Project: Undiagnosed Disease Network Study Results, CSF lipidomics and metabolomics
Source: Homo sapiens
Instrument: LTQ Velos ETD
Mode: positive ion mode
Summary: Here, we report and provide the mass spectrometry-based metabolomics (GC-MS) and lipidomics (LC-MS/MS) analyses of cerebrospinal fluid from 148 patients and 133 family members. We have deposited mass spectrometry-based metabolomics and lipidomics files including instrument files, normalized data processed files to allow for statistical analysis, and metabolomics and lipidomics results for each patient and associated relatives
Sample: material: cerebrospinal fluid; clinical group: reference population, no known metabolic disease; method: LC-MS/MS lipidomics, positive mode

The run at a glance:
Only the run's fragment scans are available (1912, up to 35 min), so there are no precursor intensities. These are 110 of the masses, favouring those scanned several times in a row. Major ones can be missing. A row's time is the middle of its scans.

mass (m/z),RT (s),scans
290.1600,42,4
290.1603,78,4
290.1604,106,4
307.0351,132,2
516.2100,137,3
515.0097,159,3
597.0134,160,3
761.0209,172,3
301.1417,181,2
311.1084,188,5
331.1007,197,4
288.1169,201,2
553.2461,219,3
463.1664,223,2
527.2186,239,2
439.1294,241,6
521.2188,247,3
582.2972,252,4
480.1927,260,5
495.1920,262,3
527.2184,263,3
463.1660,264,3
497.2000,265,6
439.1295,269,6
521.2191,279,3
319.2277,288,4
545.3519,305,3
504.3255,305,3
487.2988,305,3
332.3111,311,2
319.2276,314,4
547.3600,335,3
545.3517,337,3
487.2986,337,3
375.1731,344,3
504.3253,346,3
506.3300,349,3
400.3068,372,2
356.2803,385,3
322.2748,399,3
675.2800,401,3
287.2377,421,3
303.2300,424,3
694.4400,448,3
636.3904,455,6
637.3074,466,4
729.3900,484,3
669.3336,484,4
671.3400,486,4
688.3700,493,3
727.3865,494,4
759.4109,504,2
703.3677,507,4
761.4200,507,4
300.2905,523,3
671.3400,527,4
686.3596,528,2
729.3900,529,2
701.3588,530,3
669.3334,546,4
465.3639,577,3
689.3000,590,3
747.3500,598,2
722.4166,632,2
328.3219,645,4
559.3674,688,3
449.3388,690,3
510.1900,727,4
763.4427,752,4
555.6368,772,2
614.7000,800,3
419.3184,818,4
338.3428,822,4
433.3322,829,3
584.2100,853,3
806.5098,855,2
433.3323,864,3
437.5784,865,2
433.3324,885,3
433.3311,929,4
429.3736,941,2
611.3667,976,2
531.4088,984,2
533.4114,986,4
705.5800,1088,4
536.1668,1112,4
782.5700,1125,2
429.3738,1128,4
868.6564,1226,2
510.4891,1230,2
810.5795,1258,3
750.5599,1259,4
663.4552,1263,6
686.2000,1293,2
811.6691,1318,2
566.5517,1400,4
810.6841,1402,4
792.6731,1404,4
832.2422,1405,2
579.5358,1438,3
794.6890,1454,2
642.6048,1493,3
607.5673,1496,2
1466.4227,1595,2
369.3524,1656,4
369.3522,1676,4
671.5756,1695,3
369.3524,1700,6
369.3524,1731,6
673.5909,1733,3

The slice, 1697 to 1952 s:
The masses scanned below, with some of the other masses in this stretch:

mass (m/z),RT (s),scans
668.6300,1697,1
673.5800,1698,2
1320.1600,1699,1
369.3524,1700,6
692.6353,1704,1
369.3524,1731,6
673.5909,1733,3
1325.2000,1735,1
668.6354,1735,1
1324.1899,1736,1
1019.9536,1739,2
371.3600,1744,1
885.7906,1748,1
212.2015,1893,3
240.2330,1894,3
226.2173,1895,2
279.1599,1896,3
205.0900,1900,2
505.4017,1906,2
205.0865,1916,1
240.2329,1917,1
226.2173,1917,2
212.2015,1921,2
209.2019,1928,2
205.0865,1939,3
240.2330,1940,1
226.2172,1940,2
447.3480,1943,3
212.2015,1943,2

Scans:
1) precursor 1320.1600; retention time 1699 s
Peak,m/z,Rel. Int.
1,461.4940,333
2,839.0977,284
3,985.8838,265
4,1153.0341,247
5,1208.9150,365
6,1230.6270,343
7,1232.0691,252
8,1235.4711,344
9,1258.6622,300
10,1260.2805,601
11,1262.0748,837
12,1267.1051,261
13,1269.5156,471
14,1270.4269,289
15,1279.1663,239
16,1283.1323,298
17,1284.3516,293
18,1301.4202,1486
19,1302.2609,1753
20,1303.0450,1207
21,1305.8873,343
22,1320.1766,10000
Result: Composition C90H152NaO4+; not identified further. Another ion of the same compound would help confirm this.

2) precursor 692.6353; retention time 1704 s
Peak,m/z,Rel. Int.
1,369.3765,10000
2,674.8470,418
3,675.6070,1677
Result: Best ion formula, uncertain: C47H82NO2+. Much of the strong signal is not assigned to this ion.

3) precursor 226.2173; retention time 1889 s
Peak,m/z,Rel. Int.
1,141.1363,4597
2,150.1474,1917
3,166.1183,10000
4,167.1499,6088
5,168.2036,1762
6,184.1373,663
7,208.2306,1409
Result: Best ion formula, uncertain: C14H28NO+. This scan alone may not settle the call.

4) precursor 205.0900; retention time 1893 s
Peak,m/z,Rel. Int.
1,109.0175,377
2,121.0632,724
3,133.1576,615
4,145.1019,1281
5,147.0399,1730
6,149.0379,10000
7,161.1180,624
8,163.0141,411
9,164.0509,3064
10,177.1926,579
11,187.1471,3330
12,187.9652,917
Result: No confident match or formula.

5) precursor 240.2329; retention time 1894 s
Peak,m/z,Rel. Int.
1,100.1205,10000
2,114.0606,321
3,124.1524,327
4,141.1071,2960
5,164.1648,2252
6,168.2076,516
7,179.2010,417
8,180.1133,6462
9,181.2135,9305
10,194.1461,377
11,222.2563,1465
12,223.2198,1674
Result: Best ion formula, uncertain: C15H30NO+. This scan alone may not settle the call.

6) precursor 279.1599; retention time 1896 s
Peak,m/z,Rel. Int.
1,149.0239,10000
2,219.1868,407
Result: Likely formula C16H22O4 ([M+H]+, ion C16H23O4+). Likely class: Benzene and substituted derivatives.
Ranked candidates for C16H22O4 [M+H]+:
- Dibutyl phthalate, CCCCOC(=O)c1ccccc1C(=O)OCCCC 34%
- Octyl hydrogen phthalate, CCCCCCCCOC(=O)c1ccccc1C(=O)O 6%
- Diisobutyl phthalate, CC(C)COC(=O)c1ccccc1C(=O)OCC(C)C 6%
- other 54%
Peak assignments:
- m/z 149.0239 C8H5O3+

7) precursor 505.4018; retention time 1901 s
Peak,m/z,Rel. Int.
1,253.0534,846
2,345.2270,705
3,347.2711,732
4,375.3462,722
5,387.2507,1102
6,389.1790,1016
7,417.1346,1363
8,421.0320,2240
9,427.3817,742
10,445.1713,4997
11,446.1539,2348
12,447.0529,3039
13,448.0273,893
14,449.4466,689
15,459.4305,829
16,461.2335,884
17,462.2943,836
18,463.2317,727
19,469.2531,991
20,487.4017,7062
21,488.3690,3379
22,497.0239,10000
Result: Best ion formula, uncertain: C30H53N2O4+. This scan alone may not settle the call.

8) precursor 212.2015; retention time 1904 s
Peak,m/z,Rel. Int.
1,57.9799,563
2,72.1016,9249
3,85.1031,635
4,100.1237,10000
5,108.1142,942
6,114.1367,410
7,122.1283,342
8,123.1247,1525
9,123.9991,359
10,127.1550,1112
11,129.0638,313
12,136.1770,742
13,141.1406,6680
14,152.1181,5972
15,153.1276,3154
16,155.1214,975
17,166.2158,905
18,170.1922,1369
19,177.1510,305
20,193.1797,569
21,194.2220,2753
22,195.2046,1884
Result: Best ion formula, uncertain: C13H26NO+. This scan alone may not settle the call.

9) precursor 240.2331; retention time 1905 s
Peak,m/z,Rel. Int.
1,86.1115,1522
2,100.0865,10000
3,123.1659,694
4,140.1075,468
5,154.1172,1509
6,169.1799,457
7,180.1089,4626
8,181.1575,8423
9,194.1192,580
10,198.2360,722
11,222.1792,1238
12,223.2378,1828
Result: Best ion formula, uncertain: C15H30NO+. This scan alone may not settle the call.

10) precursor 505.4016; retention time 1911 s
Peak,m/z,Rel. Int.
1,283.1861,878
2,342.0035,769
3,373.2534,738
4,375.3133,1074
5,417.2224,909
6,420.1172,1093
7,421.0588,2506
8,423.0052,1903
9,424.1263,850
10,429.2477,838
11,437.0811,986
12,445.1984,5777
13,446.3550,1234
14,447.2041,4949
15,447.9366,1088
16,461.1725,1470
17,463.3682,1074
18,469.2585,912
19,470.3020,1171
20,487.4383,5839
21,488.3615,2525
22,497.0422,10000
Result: Best ion formula, uncertain: C30H53N2O4+. This scan alone may not settle the call.

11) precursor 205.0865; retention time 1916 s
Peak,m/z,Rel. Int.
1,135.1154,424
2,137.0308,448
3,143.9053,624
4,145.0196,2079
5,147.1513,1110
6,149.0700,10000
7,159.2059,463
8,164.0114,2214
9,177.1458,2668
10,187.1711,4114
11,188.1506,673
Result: Composition C12H13O3+; not identified further. This scan alone may not settle the call. Much of the strong signal is not assigned to this ion.

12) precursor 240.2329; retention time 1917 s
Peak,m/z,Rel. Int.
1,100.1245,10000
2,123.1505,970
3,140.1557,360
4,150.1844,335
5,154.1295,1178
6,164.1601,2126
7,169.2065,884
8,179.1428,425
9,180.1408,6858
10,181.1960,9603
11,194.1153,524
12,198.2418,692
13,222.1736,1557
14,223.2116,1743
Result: Best ion formula, uncertain: C15H30NO+. This scan alone may not settle the call.
Peak assignments:
- m/z 181.1960 C13H25+ (C2H5NO lost)

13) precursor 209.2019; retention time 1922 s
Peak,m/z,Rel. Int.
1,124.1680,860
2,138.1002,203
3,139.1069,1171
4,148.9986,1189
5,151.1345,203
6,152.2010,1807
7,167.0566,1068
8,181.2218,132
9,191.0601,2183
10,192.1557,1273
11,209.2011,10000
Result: Best ion formula, uncertain: C13H25N2+. This scan alone may not settle the call.

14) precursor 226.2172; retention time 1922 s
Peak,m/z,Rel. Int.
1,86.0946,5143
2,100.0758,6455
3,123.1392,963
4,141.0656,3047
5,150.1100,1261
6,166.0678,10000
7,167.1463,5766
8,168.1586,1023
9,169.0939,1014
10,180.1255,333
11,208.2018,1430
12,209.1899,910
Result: Low-mass fragments fit 100.0758 C5H10NO+.

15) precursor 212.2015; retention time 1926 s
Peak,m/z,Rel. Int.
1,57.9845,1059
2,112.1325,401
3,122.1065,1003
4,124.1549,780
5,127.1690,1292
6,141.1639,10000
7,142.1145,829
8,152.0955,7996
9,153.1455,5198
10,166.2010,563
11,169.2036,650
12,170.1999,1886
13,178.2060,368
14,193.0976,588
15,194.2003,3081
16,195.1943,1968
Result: Best ion formula, uncertain: C13H26NO+.

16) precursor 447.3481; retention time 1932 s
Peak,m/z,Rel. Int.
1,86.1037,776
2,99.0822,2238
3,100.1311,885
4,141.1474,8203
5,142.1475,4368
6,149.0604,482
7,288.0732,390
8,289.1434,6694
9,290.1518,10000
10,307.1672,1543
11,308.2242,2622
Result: Best ion formula, uncertain: C28H47O4+. Much of the strong signal is not assigned to this ion.

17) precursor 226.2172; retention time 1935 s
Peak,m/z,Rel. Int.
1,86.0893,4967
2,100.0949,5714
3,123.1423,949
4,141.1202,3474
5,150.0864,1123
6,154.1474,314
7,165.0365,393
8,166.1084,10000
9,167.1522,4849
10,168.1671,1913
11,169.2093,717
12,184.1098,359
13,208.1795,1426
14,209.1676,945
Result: Best ion formula, uncertain: C14H28NO+. This scan alone may not settle the call. Much of the strong signal is not assigned to this ion.

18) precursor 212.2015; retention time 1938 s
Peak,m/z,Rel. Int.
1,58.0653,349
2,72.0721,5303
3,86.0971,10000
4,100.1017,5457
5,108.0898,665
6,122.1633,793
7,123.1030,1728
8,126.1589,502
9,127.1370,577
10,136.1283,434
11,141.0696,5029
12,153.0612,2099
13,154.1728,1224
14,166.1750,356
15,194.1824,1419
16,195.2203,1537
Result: Likely formula C13H25NO ([M+H]+, ion C13H26NO+).

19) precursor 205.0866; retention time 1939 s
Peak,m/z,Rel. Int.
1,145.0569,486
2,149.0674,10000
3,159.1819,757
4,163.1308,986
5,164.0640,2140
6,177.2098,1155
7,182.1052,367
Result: Composition C12H13O3+; not identified further. This scan alone may not settle the call. Much of the strong signal is not assigned to this ion.

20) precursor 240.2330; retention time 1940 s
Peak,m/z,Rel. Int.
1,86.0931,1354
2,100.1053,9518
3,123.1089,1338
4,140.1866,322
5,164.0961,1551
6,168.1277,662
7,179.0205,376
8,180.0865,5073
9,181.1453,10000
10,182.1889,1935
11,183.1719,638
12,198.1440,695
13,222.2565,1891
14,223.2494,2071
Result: Best ion formula, uncertain: C15H30NO+. This scan alone may not settle the call.

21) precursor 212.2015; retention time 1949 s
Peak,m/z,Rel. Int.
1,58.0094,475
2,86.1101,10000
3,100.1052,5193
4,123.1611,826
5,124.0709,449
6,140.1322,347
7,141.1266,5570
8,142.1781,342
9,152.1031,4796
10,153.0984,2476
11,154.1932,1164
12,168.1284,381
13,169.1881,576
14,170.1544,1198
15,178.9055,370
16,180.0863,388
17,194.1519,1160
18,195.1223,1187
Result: Best ion formula, uncertain: C13H26NO+. This scan alone may not settle the call.

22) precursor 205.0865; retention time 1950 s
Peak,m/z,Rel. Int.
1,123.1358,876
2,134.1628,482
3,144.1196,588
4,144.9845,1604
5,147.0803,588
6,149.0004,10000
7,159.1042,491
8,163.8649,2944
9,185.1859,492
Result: Composition C12H13O3+; not identified further. This scan alone may not settle the call. Much of the strong signal is not assigned to this ion.

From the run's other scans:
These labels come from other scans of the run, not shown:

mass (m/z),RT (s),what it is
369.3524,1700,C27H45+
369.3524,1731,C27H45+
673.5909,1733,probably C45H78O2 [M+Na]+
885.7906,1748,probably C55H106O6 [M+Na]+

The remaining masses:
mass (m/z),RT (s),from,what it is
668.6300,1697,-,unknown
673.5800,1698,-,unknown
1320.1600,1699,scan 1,probably C90H152NaO4+
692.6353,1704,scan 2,tentatively C47H82NO2+ (the spectrum may be mixed)
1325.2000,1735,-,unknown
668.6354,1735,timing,probably [M+NH4]+ of the molecule that gives 673.5909 (C45H78O2)
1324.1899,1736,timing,probably [2M+Na]+ of the molecule that gives 673.5909 (C45H78O2)
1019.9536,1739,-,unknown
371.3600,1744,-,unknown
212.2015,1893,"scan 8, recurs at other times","tentatively C13H26NO+ (perhaps background, or a peak's tail)"
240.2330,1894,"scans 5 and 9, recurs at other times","tentatively C15H30NO+ (perhaps background, or a peak's tail)"
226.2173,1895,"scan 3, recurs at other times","tentatively C14H28NO+ (perhaps background, or a peak's tail)"
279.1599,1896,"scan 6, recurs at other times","probably C16H22O4 [M+H]+ (perhaps background, or a peak's tail)"
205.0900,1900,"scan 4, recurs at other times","unknown (perhaps background, or a peak's tail)"
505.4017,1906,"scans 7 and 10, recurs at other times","tentatively C30H53N2O4+ (perhaps background, or a peak's tail)"
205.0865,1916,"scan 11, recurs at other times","probably C12H13O3+ (the spectrum may be mixed) (perhaps background, or a peak's tail)"
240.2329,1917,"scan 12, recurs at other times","tentatively C15H30NO+ (perhaps background, or a peak's tail)"
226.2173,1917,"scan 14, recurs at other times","unknown (perhaps background, or a peak's tail)"
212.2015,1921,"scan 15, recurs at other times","tentatively C13H26NO+ (perhaps background, or a peak's tail)"
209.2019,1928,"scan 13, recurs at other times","tentatively C13H25N2+ (perhaps background, or a peak's tail)"
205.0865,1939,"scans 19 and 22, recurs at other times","probably C12H13O3+ (the spectrum may be mixed) (perhaps background, or a peak's tail)"
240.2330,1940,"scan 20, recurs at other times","tentatively C15H30NO+ (perhaps background, or a peak's tail)"
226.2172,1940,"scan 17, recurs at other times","tentatively C14H28NO+ (the spectrum may be mixed) (perhaps background, or a peak's tail)"
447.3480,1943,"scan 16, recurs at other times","tentatively C28H47O4+ (the spectrum may be mixed) (perhaps background, or a peak's tail)"
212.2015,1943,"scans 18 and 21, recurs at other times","probably C13H25NO [M+H]+ (perhaps background, or a peak's tail)"

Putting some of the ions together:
- At 1733 s, 3 masses probably come from one molecule, C45H78O2: 673.5909 [M+Na]+, 668.6354 [M+NH4]+ and 1324.1899 [2M+Na]+.